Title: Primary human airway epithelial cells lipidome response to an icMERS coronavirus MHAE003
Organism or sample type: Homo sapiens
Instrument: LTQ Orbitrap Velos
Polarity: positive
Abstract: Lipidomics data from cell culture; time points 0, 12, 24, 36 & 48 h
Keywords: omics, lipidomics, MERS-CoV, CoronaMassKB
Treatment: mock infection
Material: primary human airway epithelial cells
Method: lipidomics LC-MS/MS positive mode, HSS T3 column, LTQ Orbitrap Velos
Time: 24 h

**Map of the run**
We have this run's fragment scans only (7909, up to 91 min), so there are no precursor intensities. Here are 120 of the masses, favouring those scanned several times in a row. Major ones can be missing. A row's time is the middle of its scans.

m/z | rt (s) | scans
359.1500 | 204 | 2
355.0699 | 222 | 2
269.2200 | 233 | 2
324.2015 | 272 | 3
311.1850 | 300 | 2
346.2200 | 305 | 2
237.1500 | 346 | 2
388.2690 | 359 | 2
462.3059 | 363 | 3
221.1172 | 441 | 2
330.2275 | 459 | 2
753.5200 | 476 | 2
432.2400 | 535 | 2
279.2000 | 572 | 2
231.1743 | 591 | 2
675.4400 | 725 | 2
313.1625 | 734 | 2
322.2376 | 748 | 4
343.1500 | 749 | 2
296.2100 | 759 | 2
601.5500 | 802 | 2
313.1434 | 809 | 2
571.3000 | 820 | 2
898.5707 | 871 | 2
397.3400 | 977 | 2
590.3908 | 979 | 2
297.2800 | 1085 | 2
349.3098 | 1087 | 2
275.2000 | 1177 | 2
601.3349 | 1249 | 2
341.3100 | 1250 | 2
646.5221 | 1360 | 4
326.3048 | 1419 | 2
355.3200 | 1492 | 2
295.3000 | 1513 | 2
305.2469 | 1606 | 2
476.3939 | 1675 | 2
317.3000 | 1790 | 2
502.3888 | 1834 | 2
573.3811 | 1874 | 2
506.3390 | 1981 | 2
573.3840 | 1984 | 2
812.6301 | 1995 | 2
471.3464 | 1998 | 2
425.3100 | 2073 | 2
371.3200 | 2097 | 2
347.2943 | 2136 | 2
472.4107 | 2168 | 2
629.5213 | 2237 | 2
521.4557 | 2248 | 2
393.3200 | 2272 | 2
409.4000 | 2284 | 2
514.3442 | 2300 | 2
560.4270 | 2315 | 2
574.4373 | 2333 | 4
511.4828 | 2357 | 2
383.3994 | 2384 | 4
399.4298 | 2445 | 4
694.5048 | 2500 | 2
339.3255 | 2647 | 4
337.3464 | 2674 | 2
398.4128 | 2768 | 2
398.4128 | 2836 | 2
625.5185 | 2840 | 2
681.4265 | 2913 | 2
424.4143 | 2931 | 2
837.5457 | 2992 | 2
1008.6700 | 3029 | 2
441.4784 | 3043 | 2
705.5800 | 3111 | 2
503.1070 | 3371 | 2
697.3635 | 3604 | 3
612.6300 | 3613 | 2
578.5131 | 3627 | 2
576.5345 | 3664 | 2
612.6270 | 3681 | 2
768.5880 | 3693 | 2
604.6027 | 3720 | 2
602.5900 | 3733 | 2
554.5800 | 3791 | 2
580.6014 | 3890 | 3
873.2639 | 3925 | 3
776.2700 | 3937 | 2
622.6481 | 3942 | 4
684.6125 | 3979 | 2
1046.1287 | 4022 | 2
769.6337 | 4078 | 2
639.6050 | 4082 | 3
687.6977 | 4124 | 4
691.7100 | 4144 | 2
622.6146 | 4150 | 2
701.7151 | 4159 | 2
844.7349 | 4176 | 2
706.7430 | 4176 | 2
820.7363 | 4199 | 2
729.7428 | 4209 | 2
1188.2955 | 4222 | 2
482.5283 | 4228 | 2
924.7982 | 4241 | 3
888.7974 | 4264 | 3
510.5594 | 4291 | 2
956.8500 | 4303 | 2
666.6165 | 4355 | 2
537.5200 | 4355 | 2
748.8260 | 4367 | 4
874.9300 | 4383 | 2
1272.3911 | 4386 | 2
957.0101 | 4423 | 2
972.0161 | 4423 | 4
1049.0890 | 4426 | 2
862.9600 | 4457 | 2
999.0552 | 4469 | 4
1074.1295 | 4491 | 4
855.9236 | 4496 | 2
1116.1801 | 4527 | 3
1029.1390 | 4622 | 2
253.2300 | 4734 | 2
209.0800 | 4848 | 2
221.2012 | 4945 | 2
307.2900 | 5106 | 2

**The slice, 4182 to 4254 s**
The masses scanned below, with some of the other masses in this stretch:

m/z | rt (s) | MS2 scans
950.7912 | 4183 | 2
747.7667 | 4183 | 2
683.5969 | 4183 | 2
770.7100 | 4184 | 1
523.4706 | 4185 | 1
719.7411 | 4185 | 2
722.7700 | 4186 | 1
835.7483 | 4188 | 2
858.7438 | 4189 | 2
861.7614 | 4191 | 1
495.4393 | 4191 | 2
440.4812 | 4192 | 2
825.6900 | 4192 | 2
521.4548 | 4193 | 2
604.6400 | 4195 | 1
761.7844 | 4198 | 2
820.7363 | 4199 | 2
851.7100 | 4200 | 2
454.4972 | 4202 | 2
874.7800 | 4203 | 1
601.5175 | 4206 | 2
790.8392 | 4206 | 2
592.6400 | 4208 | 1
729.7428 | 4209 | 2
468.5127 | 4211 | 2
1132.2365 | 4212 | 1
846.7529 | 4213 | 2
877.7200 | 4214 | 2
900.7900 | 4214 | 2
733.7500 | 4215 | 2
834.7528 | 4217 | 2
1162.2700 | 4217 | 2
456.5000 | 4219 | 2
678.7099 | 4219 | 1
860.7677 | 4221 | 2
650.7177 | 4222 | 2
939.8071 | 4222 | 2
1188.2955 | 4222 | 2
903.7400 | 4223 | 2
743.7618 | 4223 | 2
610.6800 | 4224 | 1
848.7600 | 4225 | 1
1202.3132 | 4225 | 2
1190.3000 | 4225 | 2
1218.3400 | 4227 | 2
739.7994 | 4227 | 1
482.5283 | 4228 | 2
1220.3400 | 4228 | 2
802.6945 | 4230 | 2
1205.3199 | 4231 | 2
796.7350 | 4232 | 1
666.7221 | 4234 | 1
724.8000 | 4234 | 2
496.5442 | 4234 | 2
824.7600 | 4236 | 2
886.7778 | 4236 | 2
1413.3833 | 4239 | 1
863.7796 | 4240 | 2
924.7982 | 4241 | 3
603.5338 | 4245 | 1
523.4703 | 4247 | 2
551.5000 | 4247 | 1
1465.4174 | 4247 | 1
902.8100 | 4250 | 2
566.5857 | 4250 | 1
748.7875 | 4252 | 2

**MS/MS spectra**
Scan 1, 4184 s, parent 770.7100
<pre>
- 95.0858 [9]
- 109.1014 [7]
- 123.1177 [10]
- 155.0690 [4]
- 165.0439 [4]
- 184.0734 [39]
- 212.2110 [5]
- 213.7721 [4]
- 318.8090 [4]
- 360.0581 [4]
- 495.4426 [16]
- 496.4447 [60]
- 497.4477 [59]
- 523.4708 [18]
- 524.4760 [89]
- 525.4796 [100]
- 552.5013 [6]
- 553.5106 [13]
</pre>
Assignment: Low-mass fragments fit 123.1177 C9H15+, 109.1014 C8H13+, 95.0858 C7H11+.

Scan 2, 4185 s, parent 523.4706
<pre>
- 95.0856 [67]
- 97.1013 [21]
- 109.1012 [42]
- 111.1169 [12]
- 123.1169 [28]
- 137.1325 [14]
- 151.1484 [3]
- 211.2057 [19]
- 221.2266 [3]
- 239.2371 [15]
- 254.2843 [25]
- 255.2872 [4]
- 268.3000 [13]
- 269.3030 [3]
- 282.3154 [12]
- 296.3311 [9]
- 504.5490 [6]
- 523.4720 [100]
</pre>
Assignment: Ion formula probably C33H63O4+.
Peaks:
- 523.4720: C33H63O4+ (precursor)
- 239.2371: C16H31O+
- 221.2266: C16H29+
- 211.2057: C14H27O+
- 151.1484: C11H19+
- 137.1325: C10H17+
- 123.1169: C9H15+
- 111.1169: C8H15+
- 109.1012: C8H13+
- 97.1013: C7H13+
- 95.0856: C7H11+

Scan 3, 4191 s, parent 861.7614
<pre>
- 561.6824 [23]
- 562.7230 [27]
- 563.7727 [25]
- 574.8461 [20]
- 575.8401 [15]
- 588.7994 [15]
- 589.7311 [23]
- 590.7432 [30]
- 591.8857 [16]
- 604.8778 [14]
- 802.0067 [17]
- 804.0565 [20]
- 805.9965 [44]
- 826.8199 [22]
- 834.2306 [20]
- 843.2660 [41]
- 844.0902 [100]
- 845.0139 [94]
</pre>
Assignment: Ion formula probably C53H101N2O6+. Another ion of the same compound would help confirm this.

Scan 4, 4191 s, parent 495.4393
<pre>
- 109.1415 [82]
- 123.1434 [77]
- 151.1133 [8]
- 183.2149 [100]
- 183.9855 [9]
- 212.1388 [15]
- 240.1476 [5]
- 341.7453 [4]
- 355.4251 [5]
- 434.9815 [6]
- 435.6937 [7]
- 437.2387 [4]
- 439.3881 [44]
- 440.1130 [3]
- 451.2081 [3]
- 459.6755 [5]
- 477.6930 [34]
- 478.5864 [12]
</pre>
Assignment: Composition C31H59O4+; not identified further. This scan alone may not settle the call.

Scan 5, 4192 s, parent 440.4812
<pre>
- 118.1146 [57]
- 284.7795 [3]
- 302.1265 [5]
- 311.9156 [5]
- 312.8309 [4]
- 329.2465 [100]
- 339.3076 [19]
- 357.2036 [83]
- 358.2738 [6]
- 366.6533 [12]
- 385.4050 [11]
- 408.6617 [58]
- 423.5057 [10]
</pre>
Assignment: Composition C29H62NO+; not identified further. This scan alone may not settle the call. Some main peaks are unassigned, so the spectrum may be mixed.

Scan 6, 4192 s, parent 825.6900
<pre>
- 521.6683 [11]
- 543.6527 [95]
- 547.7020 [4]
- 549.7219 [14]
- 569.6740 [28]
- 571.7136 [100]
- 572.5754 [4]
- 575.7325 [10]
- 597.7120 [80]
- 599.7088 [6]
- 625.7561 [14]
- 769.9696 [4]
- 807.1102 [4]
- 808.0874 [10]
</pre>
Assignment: Composition C51H94NaO6+; not identified further. This scan alone may not settle the call.

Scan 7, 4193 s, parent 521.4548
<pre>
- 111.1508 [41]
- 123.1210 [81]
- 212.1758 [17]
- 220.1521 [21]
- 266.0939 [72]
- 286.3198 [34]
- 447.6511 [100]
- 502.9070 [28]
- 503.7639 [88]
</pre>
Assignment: Composition C33H61O4+; not identified further. This scan alone may not settle the call.

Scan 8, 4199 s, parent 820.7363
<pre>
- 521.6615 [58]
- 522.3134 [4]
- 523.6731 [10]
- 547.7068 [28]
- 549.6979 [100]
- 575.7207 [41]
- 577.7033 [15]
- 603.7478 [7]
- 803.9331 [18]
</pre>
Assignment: Composition C51H98NO6+; not identified further. This scan alone may not settle the call.

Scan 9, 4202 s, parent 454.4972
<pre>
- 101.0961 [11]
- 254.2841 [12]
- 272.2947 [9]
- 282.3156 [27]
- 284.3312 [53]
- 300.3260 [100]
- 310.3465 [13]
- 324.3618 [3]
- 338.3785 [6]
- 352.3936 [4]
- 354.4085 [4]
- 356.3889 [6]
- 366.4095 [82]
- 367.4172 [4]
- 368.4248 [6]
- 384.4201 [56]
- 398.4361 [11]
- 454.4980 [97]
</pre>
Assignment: Composition C30H64NO+; not identified further.
Peaks:
- 454.4980: C30H64NO+ (precursor)
- 398.4361: C26H56NO+ (C4H8 lost)
- 384.4201: C25H54NO+ (C5H10 lost)
- 368.4248: C25H54N+ (C5H10O lost)
- 366.4095: C25H52N+ (C5H12O lost)
- 356.3889: C23H50NO+ (C7H14 lost)
- 354.4085: C24H52N+
- 338.3785: C23H48N+
- 310.3465: C21H44N+
- 300.3260: C19H42NO+
- 284.3312: C19H42N+
- 282.3156: C19H40N+
- 272.2947: C17H38NO+
- 254.2841: C17H36N+
- 101.0961: C6H13O+

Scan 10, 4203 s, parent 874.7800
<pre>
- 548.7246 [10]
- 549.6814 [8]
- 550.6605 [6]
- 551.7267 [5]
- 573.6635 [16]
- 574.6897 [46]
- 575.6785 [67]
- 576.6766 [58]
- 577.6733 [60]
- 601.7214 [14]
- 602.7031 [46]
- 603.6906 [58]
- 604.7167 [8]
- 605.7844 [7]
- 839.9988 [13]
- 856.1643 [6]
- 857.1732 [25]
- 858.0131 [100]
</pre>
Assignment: Composition C55H104NO6+; not identified further. This scan alone may not settle the call.

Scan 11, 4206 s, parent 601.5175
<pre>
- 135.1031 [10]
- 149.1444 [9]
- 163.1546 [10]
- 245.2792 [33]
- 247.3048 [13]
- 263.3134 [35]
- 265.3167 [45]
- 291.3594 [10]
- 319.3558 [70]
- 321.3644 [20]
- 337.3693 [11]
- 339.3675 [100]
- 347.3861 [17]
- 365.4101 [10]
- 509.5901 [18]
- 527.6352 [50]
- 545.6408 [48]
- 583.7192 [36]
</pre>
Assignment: Composition C39H69O4+; not identified further. This scan alone may not settle the call.

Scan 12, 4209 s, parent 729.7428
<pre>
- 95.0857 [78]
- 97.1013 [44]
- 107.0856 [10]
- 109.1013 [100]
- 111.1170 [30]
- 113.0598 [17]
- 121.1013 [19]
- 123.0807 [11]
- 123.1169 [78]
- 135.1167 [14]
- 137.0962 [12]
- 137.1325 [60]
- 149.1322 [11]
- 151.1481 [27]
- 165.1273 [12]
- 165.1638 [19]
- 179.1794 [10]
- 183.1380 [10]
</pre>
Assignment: Formula candidates: C50H97O2+ 0.29. Low-mass fragments fit 165.1638 C12H21+, 151.1481 C11H19+, 149.1322 C11H17+, 137.1325 C10H17+, 135.1167 C10H15+, 123.1169 C9H15+, 121.1013 C9H13+, 111.1170 C8H15+, 109.1013 C8H13+, 107.0856 C8H11+, 97.1013 C7H13+, 95.0857 C7H11+.

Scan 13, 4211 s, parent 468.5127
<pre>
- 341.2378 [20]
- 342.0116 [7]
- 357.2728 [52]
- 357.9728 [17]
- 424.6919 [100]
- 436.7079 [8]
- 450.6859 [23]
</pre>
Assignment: Composition C31H66NO+; not identified further. This scan alone may not settle the call.

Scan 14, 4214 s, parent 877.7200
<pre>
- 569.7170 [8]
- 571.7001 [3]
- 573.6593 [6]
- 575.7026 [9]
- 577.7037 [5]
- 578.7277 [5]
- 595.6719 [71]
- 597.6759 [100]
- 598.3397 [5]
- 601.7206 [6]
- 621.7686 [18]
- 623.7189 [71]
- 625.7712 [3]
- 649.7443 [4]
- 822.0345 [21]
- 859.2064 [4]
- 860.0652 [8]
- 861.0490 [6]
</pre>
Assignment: Composition C55H98NaO6+; not identified further. This scan alone may not settle the call.

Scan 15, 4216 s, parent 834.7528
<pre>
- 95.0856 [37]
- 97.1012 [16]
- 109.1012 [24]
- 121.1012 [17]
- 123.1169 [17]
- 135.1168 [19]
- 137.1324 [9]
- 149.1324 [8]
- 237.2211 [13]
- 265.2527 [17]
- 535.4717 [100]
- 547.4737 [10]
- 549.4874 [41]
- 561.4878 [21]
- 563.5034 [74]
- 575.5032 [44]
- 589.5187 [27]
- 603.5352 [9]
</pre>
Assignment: [M+NH4]+ of TG 49:2, C52H96O6 (rule-based lipid annotation). Sum composition; the individual chains are not resolved.
Peaks:
- 603.5352: C39H71O4+
- 589.5187: C38H69O4+
- 575.5032: C37H67O4+
- 563.5034: C36H67O4+
- 561.4878: C36H65O4+
- 549.4874: C35H65O4+
- 547.4737: C35H63O4+
- 535.4717: C34H63O4+
- 265.2527: C18H33O+
- 237.2211: C16H29O+
- 149.1324: C11H17+
- 137.1324: C10H17+
- 135.1168: C10H15+
- 123.1169: C9H15+
- 121.1012: C9H13+
- 109.1012: C8H13+
- 97.1012: C7H13+
- 95.0856: C7H11+

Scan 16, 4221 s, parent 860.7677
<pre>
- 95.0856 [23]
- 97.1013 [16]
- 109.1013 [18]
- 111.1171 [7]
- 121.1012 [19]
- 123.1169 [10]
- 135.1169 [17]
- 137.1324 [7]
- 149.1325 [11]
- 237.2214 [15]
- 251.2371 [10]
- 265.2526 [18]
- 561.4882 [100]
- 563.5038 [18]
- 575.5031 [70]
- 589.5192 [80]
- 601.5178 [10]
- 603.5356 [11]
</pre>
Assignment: Level 3: TG 51:3 | C54H98O6 | [M+NH4]+.
Peaks:
- 603.5356: C39H71O4+
- 601.5178: C39H69O4+
- 589.5192: C38H69O4+
- 575.5031: C37H67O4+
- 563.5038: C36H67O4+
- 561.4882: C36H65O4+
- 265.2526: C18H33O+
- 251.2371: C17H31O+
- 237.2214: C16H29O+
- 149.1325: C11H17+
- 137.1324: C10H17+
- 135.1169: C10H15+
- 123.1169: C9H15+
- 121.1012: C9H13+
- 111.1171: C8H15+
- 109.1013: C8H13+
- 97.1013: C7H13+
- 95.0856: C7H11+

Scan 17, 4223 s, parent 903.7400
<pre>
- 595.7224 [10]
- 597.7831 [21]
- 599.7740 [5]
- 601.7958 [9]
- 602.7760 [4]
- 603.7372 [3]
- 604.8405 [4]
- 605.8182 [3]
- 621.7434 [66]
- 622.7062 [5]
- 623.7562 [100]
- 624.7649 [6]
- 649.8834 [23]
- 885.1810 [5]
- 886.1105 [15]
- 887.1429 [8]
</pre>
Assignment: Ion formula probably C57H100NaO6+. This scan alone may not settle the call.

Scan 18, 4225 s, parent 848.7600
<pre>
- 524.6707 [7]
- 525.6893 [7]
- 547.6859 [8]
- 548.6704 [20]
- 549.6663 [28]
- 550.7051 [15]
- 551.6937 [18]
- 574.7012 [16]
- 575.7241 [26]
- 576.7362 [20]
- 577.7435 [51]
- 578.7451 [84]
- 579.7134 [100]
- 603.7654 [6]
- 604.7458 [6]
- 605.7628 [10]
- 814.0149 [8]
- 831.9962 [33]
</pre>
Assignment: Ion formula probably C53H100NO6+. The selected precursor is its M+2 isotope peak.

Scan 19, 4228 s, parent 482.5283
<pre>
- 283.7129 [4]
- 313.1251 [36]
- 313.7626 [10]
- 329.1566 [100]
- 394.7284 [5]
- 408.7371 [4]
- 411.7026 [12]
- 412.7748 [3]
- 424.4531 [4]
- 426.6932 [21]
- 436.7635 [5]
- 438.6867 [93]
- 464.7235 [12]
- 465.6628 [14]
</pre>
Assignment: Composition C32H68NO+; not identified further. This scan alone may not settle the call.

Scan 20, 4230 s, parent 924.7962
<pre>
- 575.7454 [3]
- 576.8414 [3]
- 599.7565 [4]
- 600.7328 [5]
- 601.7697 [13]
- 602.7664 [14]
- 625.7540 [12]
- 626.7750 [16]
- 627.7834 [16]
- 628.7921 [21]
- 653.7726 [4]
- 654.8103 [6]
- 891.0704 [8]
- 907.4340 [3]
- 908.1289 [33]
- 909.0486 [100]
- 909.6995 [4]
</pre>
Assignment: Ion formula probably C59H106NO6+. This scan alone may not settle the call. Some main peaks are unassigned, so the spectrum may be mixed.

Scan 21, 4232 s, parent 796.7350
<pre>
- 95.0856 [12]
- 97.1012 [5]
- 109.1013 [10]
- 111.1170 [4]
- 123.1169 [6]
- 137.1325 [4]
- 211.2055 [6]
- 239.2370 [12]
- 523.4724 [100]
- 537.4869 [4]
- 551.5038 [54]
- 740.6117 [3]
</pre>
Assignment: Lipid: TG 46:0 (C49H94O6, [M+NH4]+). Only the total of carbons and double bonds is known.
Peaks:
- 551.5038: C35H67O4+
- 537.4869: C34H65O4+
- 523.4724: C33H63O4+
- 239.2370: C16H31O+
- 211.2055: C14H27O+
- 137.1325: C10H17+
- 123.1169: C9H15+
- 109.1013: C8H13+
- 97.1012: C7H13+
- 95.0856: C7H11+

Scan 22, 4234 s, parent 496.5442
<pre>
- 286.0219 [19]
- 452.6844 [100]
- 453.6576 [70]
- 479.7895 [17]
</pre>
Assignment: Ion formula probably C33H70NO+.

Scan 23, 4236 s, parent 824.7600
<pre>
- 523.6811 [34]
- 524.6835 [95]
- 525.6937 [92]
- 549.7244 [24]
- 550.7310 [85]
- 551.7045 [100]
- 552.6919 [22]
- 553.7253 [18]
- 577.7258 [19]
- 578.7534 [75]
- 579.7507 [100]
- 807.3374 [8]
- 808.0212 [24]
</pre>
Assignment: Ion formula probably C51H100NO6+. The selected precursor is its M+2 isotope peak.

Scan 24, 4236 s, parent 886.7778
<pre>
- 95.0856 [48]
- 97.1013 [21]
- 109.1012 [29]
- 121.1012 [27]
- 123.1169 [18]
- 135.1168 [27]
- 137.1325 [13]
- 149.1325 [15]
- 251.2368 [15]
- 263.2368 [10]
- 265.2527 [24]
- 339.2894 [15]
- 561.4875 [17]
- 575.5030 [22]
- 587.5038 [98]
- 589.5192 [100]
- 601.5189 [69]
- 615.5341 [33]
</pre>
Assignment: Ion formula probably C56H104NO6+.
Peaks:
- 615.5341: C40H71O4+
- 601.5189: C39H69O4+
- 589.5192: C38H69O4+
- 587.5038: C38H67O4+
- 575.5030: C37H67O4+
- 561.4875: C36H65O4+
- 339.2894: C21H39O3+
- 265.2527: C18H33O+
- 263.2368: C18H31O+
- 251.2368: C17H31O+
- 149.1325: C11H17+
- 137.1325: C10H17+
- 135.1168: C10H15+
- 123.1169: C9H15+
- 121.1012: C9H13+
- 109.1012: C8H13+
- 97.1013: C7H13+
- 95.0856: C7H11+

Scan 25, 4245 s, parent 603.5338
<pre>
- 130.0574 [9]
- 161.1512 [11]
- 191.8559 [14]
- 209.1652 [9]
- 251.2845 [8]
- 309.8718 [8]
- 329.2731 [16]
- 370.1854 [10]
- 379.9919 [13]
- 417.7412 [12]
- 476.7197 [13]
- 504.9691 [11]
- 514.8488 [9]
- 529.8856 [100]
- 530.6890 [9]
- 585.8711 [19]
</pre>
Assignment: Composition C39H71O4+; not identified further. This scan alone may not settle the call.

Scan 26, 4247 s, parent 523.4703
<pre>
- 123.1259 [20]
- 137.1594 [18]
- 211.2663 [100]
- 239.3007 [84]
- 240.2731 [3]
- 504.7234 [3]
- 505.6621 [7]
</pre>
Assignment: Composition C33H63O4+; not identified further. This scan alone may not settle the call.

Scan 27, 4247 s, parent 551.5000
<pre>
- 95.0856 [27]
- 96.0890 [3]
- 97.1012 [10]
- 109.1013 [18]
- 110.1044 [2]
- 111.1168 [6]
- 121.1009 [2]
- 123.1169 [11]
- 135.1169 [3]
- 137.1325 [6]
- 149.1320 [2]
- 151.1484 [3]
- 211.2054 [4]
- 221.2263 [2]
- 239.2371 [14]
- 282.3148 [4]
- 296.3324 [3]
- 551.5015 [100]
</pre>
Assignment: Ion formula probably C35H67O4+. This scan alone may not settle the call.
Peaks:
- 551.5015: C35H67O4+ (precursor)
- 239.2371: C16H31O+
- 221.2263: C16H29+
- 211.2054: C14H27O+
- 151.1484: C11H19+
- 149.1320: C11H17+
- 137.1325: C10H17+
- 135.1169: C10H15+
- 123.1169: C9H15+
- 121.1009: C9H13+
- 111.1168: C8H15+
- 109.1013: C8H13+
- 97.1012: C7H13+
- 95.0856: C7H11+

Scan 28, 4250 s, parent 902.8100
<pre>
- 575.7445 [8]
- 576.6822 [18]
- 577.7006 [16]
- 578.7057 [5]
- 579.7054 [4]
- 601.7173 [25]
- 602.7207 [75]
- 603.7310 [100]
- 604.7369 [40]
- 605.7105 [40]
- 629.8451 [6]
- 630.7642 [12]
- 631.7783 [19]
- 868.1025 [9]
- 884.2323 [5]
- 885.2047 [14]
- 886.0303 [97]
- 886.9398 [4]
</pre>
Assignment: Composition C57H108NO6+; not identified further. This scan alone may not settle the call.

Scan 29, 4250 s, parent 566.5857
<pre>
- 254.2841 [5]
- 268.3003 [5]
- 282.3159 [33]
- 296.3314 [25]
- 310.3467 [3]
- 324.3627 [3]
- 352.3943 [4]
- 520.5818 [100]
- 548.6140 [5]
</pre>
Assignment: C37H76NO2+; most likely C37H75NO2 as [M+H]+. No structure assigned. Likely class: Carboxylic acids and derivatives.
Chance of each structure for C37H75NO2 [M+H]+:
- CCCCCCCCCCCCCCCCCCNC(CCCCCCCCCCCCCCCCC)C(=O)O (in silico): 0.09
- CCCCCCCCCCCCCCCCCCC(NCCCCCCCCCCCCCCCCC)C(=O)O (in silico): 0.06
- CCCCCCCCCCCCCCCCCCCC(NCCCCCCCCCCCCCCCC)C(=O)O (in silico): 0.03
- something else: 0.82
Peaks:
- 520.5818: C36H74N+ (CH2O2 lost)
- 296.3314: C20H42N+
- 282.3159: C19H40N+
- 268.3003: C18H38N+
- 254.2841: C17H36N+

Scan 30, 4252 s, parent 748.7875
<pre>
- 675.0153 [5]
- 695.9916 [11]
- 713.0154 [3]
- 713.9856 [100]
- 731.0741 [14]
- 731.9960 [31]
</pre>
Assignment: Ion formula probably C50H102NO2+. This scan alone may not settle the call. Some main peaks are unassigned, so the spectrum may be mixed.

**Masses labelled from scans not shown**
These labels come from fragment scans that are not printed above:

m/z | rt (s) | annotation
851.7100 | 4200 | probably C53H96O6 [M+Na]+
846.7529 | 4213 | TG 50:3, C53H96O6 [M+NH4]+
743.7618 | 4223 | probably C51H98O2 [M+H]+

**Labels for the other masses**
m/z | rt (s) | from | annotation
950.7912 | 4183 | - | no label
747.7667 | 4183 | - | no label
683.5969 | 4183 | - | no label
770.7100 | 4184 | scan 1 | no label
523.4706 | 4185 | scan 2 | tentatively C33H63O4+
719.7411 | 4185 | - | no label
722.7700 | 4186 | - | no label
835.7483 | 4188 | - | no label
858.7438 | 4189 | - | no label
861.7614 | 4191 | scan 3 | tentatively C53H101N2O6+
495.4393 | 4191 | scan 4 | probably C31H59O4+
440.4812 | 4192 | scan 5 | probably C29H62NO+ (the spectrum may be mixed)
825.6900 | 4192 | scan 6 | probably C51H94NaO6+
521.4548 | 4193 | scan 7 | probably C33H61O4+
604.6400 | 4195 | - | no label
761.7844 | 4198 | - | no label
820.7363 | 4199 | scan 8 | probably C51H98NO6+
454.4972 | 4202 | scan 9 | C30H64NO+
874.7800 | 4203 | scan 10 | probably C55H104NO6+
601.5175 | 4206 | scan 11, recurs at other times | probably C39H69O4+ (perhaps background, or a peak's tail)
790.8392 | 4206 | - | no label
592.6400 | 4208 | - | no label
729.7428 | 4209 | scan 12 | no label
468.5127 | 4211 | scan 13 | probably C31H66NO+
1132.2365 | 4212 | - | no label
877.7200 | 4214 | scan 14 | probably C55H98NaO6+
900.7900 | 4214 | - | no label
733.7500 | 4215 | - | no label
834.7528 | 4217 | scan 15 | TG 49:2, C52H96O6 [M+NH4]+
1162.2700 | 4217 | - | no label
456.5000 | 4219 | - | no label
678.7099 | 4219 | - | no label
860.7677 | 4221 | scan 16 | TG 51:3, C54H98O6 [M+NH4]+
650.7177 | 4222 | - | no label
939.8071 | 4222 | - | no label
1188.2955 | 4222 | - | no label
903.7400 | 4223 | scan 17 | tentatively C57H100NaO6+
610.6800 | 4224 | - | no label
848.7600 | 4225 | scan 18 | perhaps an isotope peak of C53H100NO6+
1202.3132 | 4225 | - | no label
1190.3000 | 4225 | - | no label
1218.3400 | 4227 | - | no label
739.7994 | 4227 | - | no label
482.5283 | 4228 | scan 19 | probably C32H68NO+
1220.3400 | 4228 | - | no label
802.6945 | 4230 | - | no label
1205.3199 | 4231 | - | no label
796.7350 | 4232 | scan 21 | TG 46:0, C49H94O6 [M+NH4]+
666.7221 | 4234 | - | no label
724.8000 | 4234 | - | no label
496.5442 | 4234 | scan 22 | tentatively C33H70NO+
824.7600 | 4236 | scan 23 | perhaps an isotope peak of C51H100NO6+
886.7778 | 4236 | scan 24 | tentatively C56H104NO6+
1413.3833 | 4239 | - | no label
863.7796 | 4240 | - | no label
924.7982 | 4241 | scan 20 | tentatively C59H106NO6+ (the spectrum may be mixed)
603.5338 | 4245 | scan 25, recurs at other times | probably C39H71O4+ (perhaps background, or a peak's tail)
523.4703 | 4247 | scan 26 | probably C33H63O4+
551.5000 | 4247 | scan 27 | tentatively C35H67O4+
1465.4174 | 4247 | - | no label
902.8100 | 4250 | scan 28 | probably C57H108NO6+
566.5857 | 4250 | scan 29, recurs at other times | probably C37H75NO2 [M+H]+ (perhaps background, or a peak's tail)
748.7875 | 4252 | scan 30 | tentatively C50H102NO2+ (the spectrum may be mixed)